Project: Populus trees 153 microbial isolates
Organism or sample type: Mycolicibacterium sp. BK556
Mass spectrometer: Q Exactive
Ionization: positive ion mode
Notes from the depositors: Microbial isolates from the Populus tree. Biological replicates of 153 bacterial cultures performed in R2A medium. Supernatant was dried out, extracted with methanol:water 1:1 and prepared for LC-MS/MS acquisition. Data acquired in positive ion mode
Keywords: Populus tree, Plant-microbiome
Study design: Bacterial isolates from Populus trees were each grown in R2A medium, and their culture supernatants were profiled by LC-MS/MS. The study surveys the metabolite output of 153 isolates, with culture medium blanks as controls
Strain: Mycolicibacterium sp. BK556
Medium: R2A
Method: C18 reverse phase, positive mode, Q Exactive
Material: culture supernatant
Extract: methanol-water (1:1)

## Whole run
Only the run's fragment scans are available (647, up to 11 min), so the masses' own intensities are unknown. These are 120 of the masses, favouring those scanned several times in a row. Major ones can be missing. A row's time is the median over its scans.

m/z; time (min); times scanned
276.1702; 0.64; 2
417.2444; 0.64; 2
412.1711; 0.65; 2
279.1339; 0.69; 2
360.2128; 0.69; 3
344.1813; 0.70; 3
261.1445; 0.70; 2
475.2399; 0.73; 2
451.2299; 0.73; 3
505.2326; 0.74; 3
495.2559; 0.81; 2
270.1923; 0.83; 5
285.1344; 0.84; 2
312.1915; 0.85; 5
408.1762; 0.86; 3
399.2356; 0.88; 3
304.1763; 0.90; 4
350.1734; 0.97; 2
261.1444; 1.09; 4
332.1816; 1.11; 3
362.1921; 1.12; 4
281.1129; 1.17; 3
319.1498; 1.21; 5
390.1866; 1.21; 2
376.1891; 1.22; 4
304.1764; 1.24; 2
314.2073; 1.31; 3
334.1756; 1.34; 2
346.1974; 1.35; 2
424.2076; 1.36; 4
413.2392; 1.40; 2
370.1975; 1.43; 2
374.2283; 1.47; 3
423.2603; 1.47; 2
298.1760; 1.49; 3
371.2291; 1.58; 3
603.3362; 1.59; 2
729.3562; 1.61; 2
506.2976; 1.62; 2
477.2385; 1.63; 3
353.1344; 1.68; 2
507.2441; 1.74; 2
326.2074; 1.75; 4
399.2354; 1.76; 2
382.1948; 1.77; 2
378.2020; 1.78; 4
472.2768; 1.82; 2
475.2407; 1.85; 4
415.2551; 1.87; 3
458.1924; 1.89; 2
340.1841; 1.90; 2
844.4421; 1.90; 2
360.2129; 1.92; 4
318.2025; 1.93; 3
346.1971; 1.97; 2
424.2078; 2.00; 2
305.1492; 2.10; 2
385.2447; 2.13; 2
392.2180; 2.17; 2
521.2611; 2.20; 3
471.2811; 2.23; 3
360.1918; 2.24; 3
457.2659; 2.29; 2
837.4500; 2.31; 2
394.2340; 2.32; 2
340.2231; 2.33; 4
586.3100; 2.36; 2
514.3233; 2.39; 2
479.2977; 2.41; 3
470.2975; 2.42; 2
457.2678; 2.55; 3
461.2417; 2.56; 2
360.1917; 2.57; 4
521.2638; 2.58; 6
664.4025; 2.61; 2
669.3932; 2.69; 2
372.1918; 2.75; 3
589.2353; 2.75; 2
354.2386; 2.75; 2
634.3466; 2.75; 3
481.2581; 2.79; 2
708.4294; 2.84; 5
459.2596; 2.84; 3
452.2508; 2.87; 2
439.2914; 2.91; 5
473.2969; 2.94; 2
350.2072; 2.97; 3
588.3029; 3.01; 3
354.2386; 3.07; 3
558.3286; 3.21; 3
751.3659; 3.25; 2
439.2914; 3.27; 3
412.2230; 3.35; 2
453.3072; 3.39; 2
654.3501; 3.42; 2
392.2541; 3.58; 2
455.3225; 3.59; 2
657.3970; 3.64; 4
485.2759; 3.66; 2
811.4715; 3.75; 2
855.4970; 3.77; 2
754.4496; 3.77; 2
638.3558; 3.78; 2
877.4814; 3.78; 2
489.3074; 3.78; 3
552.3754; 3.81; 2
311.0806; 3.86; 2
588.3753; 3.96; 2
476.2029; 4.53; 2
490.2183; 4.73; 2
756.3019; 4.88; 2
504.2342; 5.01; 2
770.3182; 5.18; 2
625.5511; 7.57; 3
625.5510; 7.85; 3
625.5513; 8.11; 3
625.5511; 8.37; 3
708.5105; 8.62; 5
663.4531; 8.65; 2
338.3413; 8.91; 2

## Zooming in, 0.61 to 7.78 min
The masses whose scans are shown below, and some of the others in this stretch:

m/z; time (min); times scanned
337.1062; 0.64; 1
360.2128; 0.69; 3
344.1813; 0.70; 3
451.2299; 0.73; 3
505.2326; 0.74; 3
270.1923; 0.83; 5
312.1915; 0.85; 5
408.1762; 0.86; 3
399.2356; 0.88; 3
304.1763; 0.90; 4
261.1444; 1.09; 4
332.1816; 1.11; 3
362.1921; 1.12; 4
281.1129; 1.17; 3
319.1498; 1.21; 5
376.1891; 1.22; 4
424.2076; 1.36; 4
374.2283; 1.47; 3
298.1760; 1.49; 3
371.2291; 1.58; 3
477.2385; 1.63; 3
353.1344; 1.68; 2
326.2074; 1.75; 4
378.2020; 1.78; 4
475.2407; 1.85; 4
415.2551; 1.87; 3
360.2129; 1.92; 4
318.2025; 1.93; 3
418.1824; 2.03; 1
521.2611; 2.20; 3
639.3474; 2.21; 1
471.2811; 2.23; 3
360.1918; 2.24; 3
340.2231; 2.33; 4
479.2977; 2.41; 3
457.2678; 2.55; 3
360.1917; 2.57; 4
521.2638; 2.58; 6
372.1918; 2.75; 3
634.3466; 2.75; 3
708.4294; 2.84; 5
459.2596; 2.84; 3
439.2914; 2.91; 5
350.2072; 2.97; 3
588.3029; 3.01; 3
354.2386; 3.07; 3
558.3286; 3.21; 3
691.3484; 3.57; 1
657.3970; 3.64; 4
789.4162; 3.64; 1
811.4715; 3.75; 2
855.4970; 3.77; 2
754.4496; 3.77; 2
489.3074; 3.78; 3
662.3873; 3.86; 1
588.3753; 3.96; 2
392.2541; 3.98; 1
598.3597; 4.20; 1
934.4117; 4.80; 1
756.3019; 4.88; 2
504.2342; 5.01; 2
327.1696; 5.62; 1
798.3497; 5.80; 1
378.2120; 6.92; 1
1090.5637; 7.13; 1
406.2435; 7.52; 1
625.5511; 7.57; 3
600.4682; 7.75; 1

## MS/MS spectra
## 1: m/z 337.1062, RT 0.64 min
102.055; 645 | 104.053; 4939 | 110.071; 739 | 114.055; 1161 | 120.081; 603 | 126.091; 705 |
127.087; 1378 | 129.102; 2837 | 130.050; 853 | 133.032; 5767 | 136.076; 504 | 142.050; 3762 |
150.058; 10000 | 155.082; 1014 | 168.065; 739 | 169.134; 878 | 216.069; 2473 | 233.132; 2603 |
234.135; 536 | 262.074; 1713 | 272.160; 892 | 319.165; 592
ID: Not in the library, but it fragments like gamma-Glutamylmethionine (CSCCC(NC(=O)CCC(N)C(=O)O)C(=O)O) offset by +58.0055 = +C2H2O2. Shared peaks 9, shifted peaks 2. Likely C12H20N2O7S, observed as [M+H]+. The scaffold is a hypothesis.
Assigned peaks: 102.055 C4H8NO2+; 104.053 C4H10NS+; 114.055 C5H8NO2+; 130.050 C5H8NO3+; 133.032 C5H9O2S+; 142.050 C6H8NO3+ (loss of C6H13NO4S); 150.058 C5H12NO2S+ (loss of C7H9NO5); 168.065 C8H10NO3+ (loss of C4H11NO4S); 216.069 C9H14NO3S+ (loss of C3H7NO4); 262.074 C10H16NO5S+ (loss of C2H5NO2)

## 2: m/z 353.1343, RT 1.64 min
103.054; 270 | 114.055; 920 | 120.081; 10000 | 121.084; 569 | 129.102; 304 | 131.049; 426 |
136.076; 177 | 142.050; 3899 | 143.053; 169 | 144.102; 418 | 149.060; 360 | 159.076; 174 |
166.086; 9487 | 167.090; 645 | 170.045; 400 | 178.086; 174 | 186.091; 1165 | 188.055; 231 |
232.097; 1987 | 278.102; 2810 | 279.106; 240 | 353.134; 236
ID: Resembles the [M+H]+ spectrum of Glutamylphenylalanine (NC(CCC(=O)NC(Cc1ccccc1)C(=O)O)C(=O)O, m/z 295.1288); the precursor differs by +C2H2O2. (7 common, 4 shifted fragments) Formula C16H20N2O7, [M+H]+. The link is tentative.
Assigned peaks: 103.054 C8H7+; 114.055 C5H8NO2+; 120.081 C8H10N+; 131.049 C9H7O+; 142.050 C6H8NO3+; 149.060 C9H9O2+; 166.086 C9H12NO2+ (loss of C7H9NO5); 178.086 C10H12NO2+ (loss of C6H9NO5); 186.091 C12H12NO+ (loss of C4H9NO6); 188.055 C7H10NO5+ (loss of C9H11NO2); 232.097 C13H14NO3+ (loss of C3H7NO4); 278.102 C14H16NO5+ (loss of C2H5NO2); 353.134 C16H21N2O7+ precursor

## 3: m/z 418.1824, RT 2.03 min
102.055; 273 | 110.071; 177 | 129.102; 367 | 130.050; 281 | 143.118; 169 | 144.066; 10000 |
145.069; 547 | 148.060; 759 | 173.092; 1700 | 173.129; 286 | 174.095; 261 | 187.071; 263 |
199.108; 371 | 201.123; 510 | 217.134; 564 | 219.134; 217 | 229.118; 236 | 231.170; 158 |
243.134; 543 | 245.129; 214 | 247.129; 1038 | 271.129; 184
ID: Ion C17H28N3O9+, likely [M+H]+ of C17H27N3O9; structure open. (p = 0.94).
Assigned peaks: 144.066 C6H10NO3+; 148.060 C5H10NO4+; 173.092 C7H13N2O3+; 201.123 C9H17N2O3+; 217.134 C13H17N2O+; 243.134 C11H19N2O4+ (loss of C6H9NO5); 247.129 C10H19N2O5+ (loss of C7H9NO4)

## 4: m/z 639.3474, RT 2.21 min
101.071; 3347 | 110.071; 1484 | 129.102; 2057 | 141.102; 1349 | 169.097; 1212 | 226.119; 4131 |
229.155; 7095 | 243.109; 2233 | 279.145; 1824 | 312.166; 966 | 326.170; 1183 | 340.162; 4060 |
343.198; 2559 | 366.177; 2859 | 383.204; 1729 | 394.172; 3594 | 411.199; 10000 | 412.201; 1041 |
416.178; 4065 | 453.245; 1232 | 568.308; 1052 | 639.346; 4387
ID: Ion C28H47N8O9+, likely [M+H]+ of C28H46N8O9; structure open. (p = 0.97).
Assigned peaks: 101.071 C4H9N2O+; 110.071 C5H8N3+; 141.102 C7H13N2O+; 169.097 C8H13N2O2+; 226.119 C10H16N3O3+; 229.155 C11H21N2O3+; 243.109 C9H15N4O4+; 279.145 C13H19N4O3+; 394.172 C17H24N5O6+; 411.199 C17H27N6O6+; 416.178 C16H26N5O8+; 453.245 C20H33N6O6+ (loss of C8H14N2O3); 568.308 C25H42N7O8+ (loss of C3H5NO); 639.346 C28H47N8O9+ precursor

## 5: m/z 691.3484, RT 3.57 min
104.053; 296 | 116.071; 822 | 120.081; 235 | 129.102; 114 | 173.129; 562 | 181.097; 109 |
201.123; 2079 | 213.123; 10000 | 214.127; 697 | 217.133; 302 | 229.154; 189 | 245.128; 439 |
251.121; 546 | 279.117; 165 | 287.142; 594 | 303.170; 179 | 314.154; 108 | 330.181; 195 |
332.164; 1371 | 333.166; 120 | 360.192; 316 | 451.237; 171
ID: Tentative composition C33H51N6O8S+. (p = 0.89). Class: Polypeptides.
Assigned peaks: 116.071 C5H10NO2+; 173.129 C8H17N2O2+; 201.123 C9H17N2O3+; 213.123 C10H17N2O3+; 245.128 C14H17N2O2+; 251.121 C13H19N2OS+

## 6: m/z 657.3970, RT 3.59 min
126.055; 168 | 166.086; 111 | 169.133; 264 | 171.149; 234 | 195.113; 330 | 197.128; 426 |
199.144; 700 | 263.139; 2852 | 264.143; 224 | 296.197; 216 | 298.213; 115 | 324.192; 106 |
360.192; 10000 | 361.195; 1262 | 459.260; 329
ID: Likely CC(C)C(N)C(=O)NC(C(=O)NC(C(=O)N1CCCC1C(=O)N1CCCC1C(=O)NC(Cc1ccccc1)C(=O)O)C(C)C)C(C)C or a close isomer (C34H52N6O7, [M+H]+). (p = 0.72). Class: Polypeptides.
Assigned peaks: 197.128 C10H17N2O2+; 199.144 C10H19N2O2+; 263.139 C14H19N2O3+; 360.192 C19H26N3O4+

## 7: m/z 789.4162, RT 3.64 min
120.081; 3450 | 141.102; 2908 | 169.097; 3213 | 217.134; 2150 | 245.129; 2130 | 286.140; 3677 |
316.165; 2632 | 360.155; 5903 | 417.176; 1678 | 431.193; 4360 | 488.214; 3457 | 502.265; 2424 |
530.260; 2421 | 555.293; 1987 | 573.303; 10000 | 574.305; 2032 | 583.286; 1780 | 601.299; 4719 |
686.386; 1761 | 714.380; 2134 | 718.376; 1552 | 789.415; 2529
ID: Tentative composition C37H57N8O11+. (p = 0.65).
Assigned peaks: 120.081 C8H10N+; 141.102 C7H13N2O+; 169.097 C8H13N2O2+; 217.134 C13H17N2O+; 245.129 C14H17N2O2+; 316.165 C17H22N3O3+; 360.155 C18H22N3O5+; 601.299 C29H41N6O8+ (loss of C8H16N2O3); 686.386 C34H52N7O8+ (loss of C3H5NO3); 714.380 C35H52N7O9+ (loss of C2H5NO2); 718.376 C34H52N7O10+ (loss of C3H5NO); 789.415 C37H57N8O11+ precursor

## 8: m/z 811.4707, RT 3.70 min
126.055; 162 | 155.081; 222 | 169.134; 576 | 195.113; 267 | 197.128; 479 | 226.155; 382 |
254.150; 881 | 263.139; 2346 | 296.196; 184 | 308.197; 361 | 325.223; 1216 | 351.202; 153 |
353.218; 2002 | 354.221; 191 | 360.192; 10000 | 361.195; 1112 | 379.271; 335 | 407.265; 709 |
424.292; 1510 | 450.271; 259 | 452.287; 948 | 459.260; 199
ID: Tentative composition C41H63N8O9+. (p = 0.76).
Assigned peaks: 169.134 C9H17N2O+; 197.128 C10H17N2O2+; 254.150 C12H20N3O3+; 263.139 C14H19N2O3+; 360.192 C19H26N3O4+

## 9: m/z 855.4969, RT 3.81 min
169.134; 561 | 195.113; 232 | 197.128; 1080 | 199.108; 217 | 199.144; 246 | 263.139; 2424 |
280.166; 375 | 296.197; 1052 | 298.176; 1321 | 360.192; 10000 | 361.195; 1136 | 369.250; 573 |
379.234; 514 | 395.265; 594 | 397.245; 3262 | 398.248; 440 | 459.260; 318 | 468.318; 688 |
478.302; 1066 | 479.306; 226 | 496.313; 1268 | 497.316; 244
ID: [M+H]+ of C43H66N8O10; a weak lead is CC(C)C(NC(=O)C(NC(=O)C1CCCN1C(=O)C(N)C(C)O)C(C)C)C(=O)NC(C(=O)N1CCCC1C(=O)N1CCCC1C(=O)NC(Cc1ccccc1)C(=O)O)C(C)C or something close to it. (p = 0.63). Class: Polypeptides.
Assigned peaks: 169.134 C9H17N2O+; 197.128 C10H17N2O2+; 263.139 C14H19N2O3+; 296.197 C15H26N3O3+; 298.176 C14H24N3O4+; 360.192 C19H26N3O4+

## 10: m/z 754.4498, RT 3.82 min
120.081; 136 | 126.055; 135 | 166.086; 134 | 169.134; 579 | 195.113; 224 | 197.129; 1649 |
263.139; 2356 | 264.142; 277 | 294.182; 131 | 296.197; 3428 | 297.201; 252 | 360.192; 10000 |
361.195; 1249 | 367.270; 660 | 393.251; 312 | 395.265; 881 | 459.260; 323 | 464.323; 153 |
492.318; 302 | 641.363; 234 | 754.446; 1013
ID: Ion C39H60N7O8+, likely [M+H]+ of C39H59N7O8; structure open. (p = 0.88). Class: Polypeptides.
Ranked candidates for C39H59N7O8 [M+H]+: CC(C)C(N)C(=O)N1CCCC1C(=O)NC(C(=O)NC(C(=O)N1CCCC1C(=O)N1CCCC1C(=O)NC(Cc1ccccc1)C(=O)O)C(C)C)C(C)C (in silico), p=0.12; none of these, p=0.88
Assigned peaks: 169.134 C9H17N2O+; 197.129 C10H17N2O2+; 263.139 C14H19N2O3+; 296.197 C15H26N3O3+; 360.192 C19H26N3O4+; 754.446 C39H60N7O8+ precursor

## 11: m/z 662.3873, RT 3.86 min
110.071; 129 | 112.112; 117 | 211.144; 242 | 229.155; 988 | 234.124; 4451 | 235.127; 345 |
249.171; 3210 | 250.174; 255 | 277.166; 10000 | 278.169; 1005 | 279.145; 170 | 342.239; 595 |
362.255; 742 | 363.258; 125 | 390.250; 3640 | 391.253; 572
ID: Tentative composition C32H52N7O8+. Another ion of the same compound would help confirm this. (p = 0.54).
Assigned peaks: 229.155 C11H21N2O3+; 234.124 C12H16N3O2+; 249.171 C13H21N4O+; 342.239 C17H32N3O4+

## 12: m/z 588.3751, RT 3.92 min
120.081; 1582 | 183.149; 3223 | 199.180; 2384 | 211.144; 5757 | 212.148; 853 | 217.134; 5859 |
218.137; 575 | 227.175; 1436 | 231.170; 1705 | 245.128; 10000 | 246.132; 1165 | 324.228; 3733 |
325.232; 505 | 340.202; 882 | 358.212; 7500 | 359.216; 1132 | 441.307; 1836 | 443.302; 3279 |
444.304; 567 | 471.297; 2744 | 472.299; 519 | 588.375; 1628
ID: Ion C31H50N5O6+, likely [M+H]+ of C31H49N5O6; structure open. (p = 1.00). Class: Polypeptides.
Ranked candidates for C31H49N5O6 [M+H]+: CCC(C)C(NC(=O)C(NC(=O)C1CCCN1C(=O)C(N)Cc1ccccc1)C(C)CC)C(=O)NC(C(=O)O)C(C)C, p=0.15; CCC(C)C(NC(=O)C1CCCN1C(=O)C(N)Cc1ccccc1)C(=O)NC(CC(C)C)C(=O)NC(C(=O)O)C(C)C, p=0.04; none of these, p=0.81
Assigned peaks: 120.081 C8H10N+; 183.149 C10H19N2O+; 199.180 C11H23N2O+; 211.144 C11H19N2O2+; 217.134 C13H17N2O+; 227.175 C12H23N2O2+; 231.170 C11H23N2O3+; 245.128 C14H17N2O2+; 324.228 C17H30N3O3+; 340.202 C20H26N3O2+; 358.212 C20H28N3O3+; 441.307 C22H41N4O5+ (loss of C9H9NO); 443.302 C25H39N4O3+ (loss of C6H11NO3); 471.297 C26H39N4O4+ (loss of C5H11NO2); 588.375 C31H50N5O6+ precursor

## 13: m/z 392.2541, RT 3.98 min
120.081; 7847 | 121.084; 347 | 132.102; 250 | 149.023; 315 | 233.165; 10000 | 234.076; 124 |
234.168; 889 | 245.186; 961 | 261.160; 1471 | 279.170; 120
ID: [M+H]+ of C21H33N3O4; a weak lead is Phe-Leu-Leu, CC(C)CC(NC(=O)C(CC(C)C)NC(=O)C(N)Cc1ccccc1)C(=O)O or something close to it. (p = 0.53). Class: Polypeptides.
Ranked candidates for C21H33N3O4 [M+H]+: Phe-Leu-Leu, CC(C)CC(NC(=O)C(CC(C)C)NC(=O)C(N)Cc1ccccc1)C(=O)O, p=0.34; Phe-Leu-Ile, CCC(C)C(NC(=O)C(CC(C)C)NC(=O)C(N)Cc1ccccc1)C(=O)O, p=0.14; Phe-Ile-Leu, CCC(C)C(NC(=O)C(N)Cc1ccccc1)C(=O)NC(CC(C)C)C(=O)O, p=0.08; Phe-Ile-Ile, CCC(C)C(NC(=O)C(NC(=O)C(N)Cc1ccccc1)C(C)CC)C(=O)O, p=0.05; none of these, p=0.39
Assigned peaks: 120.081 C8H10N+; 233.165 C14H21N2O+ (loss of C7H13NO3); 245.186 C12H25N2O3+ (loss of C9H9NO); 261.160 C15H21N2O2+ (loss of C6H13NO2)

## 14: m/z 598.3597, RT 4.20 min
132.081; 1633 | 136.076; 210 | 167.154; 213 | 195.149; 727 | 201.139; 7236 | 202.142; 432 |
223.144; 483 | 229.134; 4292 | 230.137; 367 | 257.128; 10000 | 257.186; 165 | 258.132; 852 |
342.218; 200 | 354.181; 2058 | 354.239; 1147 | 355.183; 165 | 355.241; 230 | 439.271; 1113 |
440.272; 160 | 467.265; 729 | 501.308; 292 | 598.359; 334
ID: Ion C32H48N5O6+, likely [M+H]+ of C32H47N5O6; structure open. (p = 0.79). Class: Carboxylic acids and derivatives.
Assigned peaks: 132.081 C9H10N+; 195.149 C11H19N2O+; 201.139 C13H17N2+; 223.144 C12H19N2O2+; 229.134 C14H17N2O+; 257.128 C15H17N2O2+; 354.181 C20H24N3O3+; 354.239 C18H32N3O4+; 439.271 C25H35N4O3+ (loss of C7H13NO3); 467.265 C26H35N4O4+ (loss of C6H13NO2); 598.359 C32H48N5O6+ precursor

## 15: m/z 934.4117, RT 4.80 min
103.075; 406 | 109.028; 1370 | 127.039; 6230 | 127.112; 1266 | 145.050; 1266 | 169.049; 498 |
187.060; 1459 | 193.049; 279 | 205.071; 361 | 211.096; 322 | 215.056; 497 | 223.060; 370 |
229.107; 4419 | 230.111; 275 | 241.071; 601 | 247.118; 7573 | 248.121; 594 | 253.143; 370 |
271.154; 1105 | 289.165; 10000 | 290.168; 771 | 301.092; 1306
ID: Fragments with one fitting formula: 127.112 C8H15O+, 127.039 C6H7O3+, 109.028 C6H5O2+.

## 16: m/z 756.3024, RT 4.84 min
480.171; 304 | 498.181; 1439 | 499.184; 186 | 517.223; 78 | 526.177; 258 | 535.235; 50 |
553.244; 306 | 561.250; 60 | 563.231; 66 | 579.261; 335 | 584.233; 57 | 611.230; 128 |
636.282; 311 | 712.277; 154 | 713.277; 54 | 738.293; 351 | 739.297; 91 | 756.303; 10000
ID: Mass differences fit H2O to 738.293. Tentative formulas, best first: C30H50N3O19+ 0.18.

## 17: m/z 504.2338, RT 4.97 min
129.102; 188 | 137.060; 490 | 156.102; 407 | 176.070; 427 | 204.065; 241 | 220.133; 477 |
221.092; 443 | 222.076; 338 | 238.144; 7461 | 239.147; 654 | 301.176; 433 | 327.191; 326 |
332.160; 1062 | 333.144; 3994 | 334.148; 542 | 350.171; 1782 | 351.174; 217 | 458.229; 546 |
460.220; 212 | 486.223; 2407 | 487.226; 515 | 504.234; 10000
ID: Ion C25H34N3O8+, likely [M+H]+ of C25H33N3O8; structure open. (p = 0.89). Class: Carboxylic acids and derivatives.
Assigned peaks: 137.060 C8H9O2+; 156.102 C8H14NO2+; 176.070 C10H10NO2+; 220.133 C13H18NO2+; 221.092 C11H13N2O3+; 222.076 C11H12NO4+; 238.144 C13H20NO3+; 301.176 C14H25N2O5+; 327.191 C16H27N2O5+ (loss of C9H7NO3); 332.160 C17H22N3O4+ (loss of C8H12O4); 333.144 C17H21N2O5+ (loss of C8H13NO3); 350.171 C17H24N3O5+ (loss of C8H10O3); 458.229 C24H32N3O6+ (loss of CH2O2); 486.223 C25H32N3O7+ (loss of H2O); 504.234 C25H34N3O8+ precursor

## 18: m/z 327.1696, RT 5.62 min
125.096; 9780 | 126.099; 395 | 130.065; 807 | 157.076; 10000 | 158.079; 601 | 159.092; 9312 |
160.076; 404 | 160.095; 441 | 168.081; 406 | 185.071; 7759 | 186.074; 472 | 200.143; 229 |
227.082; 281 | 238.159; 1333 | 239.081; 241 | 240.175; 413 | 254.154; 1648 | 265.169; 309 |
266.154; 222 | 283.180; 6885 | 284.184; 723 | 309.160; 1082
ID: Ion C19H23N2O3+, likely [M+H]+ of C19H22N2O3; structure open. (p = 0.87).
Assigned peaks: 125.096 C8H13O+; 130.065 C9H8N+ (loss of C10H15NO3); 157.076 C10H9N2+ (loss of C9H14O3); 159.092 C10H11N2+ (loss of C9H12O3); 160.076 C10H10NO+ (loss of C9H13NO2); 168.081 C12H10N+ (loss of C7H13NO3); 185.071 C11H9N2O+ (loss of C8H14O2); 238.159 C17H20N+ (loss of C2H3NO3); 240.175 C17H22N+ (loss of C2HNO3); 254.154 C17H20NO+ (loss of C2H3NO2); 283.180 C18H23N2O+ (loss of CO2); 309.160 C19H21N2O2+ (loss of H2O)

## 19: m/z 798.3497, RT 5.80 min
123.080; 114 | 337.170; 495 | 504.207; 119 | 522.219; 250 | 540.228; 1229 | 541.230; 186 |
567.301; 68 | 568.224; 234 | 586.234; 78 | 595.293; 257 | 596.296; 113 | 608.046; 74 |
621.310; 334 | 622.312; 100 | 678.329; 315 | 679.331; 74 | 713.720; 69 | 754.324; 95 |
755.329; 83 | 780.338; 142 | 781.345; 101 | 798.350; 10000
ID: Mass differences fit H2O to 780.338. Fragments with one fitting formula: 123.080 C8H11O+.

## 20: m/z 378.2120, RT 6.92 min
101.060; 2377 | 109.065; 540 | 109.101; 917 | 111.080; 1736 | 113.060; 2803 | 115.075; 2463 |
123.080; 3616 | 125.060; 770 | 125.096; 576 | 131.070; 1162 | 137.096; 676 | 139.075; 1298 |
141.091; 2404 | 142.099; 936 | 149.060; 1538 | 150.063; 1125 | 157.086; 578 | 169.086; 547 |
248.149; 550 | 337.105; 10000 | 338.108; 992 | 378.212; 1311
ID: Tentative composition C17H32NO8+. Another ion of the same compound would help confirm this. (p = 0.57).
Assigned peaks: 101.060 C5H9O2+; 109.065 C7H9O+; 109.101 C8H13+; 111.080 C7H11O+; 113.060 C6H9O2+; 115.075 C6H11O2+; 123.080 C8H11O+; 125.060 C7H9O2+; 125.096 C8H13O+; 131.070 C6H11O3+; 137.096 C9H13O+; 139.075 C8H11O2+; 141.091 C8H13O2+; 149.060 C9H9O2+; 157.086 C8H13O3+; 169.086 C9H13O3+; 248.149 C11H22NO5+ (loss of C6H10O3); 378.212 C17H32NO8+ precursor

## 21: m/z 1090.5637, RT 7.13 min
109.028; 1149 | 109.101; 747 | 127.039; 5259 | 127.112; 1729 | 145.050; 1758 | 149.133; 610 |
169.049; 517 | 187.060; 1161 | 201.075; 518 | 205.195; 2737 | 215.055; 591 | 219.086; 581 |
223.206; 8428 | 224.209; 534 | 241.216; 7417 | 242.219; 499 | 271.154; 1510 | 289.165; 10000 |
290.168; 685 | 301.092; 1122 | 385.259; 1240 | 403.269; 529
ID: Fragments with one fitting formula: 149.133 C11H17+, 145.050 C6H9O4+, 127.112 C8H15O+, 127.039 C6H7O3+, 109.101 C8H13+, 109.028 C6H5O2+.

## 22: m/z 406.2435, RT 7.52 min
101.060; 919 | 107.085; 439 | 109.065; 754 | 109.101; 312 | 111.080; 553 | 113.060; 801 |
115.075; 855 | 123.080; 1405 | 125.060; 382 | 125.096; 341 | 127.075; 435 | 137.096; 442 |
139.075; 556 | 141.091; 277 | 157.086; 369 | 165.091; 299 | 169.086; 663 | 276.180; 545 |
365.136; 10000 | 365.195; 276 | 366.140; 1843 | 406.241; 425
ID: Tentative composition C19H36NO8+. This scan alone may not settle the call. Some main peaks are unassigned, so the spectrum may be mixed.

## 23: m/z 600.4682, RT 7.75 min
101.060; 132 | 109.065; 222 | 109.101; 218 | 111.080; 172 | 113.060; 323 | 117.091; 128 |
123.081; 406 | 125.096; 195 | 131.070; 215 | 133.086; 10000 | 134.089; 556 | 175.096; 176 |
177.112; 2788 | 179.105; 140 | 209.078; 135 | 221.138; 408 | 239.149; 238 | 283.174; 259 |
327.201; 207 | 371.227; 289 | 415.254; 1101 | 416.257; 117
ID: Likely Polidocanol, CCCCCCCCCCCCOCCOCCOCCOCCOCCOCCOCCOCCOCCO or a close isomer (C30H62O10, [M+NH4]+). (p = 0.76). Class: Organooxygen compounds.
Assigned peaks: 123.081 C8H11O+; 133.086 C6H13O3+; 177.112 C8H17O4+; 221.138 C10H21O5+; 415.254 C18H39O10+ (loss of C12H27N)

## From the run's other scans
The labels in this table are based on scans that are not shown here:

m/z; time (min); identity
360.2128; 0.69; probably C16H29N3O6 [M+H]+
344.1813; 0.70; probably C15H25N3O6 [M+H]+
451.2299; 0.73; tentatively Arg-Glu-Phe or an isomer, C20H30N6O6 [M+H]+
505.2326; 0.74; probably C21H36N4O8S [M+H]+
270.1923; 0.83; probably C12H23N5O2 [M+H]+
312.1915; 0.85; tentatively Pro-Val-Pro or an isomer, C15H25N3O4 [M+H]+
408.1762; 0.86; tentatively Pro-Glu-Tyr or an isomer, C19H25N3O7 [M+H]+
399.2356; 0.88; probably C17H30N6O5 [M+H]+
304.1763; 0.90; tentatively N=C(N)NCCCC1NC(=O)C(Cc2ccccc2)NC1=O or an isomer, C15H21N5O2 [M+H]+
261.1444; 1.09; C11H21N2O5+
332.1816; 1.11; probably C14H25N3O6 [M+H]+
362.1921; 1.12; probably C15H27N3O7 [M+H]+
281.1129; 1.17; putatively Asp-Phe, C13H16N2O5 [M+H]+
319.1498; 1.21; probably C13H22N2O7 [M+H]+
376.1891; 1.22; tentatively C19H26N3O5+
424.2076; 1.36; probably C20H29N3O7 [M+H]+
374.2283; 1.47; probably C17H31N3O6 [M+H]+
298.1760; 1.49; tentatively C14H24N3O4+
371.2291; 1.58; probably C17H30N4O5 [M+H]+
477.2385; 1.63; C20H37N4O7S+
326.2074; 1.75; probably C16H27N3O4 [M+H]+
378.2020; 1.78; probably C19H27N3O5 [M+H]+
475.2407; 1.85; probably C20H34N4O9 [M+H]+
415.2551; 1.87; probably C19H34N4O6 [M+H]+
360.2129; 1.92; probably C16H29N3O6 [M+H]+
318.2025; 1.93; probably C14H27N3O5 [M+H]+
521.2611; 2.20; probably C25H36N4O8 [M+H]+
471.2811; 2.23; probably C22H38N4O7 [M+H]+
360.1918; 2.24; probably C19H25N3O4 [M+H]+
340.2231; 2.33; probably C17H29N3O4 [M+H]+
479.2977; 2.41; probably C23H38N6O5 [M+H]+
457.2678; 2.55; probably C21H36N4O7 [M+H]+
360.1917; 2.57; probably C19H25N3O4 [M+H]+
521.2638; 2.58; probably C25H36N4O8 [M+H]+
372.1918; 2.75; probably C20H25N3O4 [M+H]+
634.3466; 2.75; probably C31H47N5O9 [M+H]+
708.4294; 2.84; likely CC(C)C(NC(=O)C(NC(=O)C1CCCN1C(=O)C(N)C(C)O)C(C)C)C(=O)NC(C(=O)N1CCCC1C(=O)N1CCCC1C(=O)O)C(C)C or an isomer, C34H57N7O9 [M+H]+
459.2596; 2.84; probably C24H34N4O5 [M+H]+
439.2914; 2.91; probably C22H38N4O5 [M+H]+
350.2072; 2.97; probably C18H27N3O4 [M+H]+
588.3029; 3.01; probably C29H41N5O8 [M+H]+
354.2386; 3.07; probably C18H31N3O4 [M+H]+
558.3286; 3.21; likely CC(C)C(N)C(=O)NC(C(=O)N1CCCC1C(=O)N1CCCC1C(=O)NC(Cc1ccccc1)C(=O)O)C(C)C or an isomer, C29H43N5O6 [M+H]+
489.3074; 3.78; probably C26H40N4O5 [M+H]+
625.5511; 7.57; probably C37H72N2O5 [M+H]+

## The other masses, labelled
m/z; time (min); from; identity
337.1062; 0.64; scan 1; probably C12H20N2O7S [M+H]+
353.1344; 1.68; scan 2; probably C16H20N2O7 [M+H]+
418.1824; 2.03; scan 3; probably C17H27N3O9 [M+H]+
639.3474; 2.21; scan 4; probably C28H46N8O9 [M+H]+
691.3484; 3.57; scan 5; tentatively C33H51N6O8S+
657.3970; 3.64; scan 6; likely CC(C)C(N)C(=O)NC(C(=O)NC(C(=O)N1CCCC1C(=O)N1CCCC1C(=O)NC(Cc1ccccc1)C(=O)O)C(C)C)C(C)C or an isomer, C34H52N6O7 [M+H]+
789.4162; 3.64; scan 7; tentatively C37H57N8O11+
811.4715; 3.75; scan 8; tentatively C41H63N8O9+
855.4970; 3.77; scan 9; tentatively CC(C)C(NC(=O)C(NC(=O)C1CCCN1C(=O)C(N)C(C)O)C(C)C)C(=O)NC(C(=O)N1CCCC1C(=O)N1CCCC1C(=O)NC(Cc1ccccc1)C(=O)O)C(C)C or an isomer, C43H66N8O10 [M+H]+
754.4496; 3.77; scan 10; probably C39H59N7O8 [M+H]+
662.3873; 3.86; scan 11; tentatively C32H52N7O8+
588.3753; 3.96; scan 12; probably C31H49N5O6 [M+H]+
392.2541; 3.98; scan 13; tentatively Phe-Leu-Leu or an isomer, C21H33N3O4 [M+H]+
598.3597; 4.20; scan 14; probably C32H47N5O6 [M+H]+
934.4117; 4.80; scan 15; unknown
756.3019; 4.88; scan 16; unknown
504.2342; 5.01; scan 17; probably C25H33N3O8 [M+H]+
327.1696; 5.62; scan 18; probably C19H22N2O3 [M+H]+
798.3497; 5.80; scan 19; unknown
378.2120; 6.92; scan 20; tentatively C17H32NO8+
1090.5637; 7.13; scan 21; unknown
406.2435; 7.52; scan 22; tentatively C19H36NO8+ (the spectrum may be mixed)
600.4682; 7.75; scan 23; likely Polidocanol or an isomer, C30H62O10 [M+NH4]+, usually a lab contaminant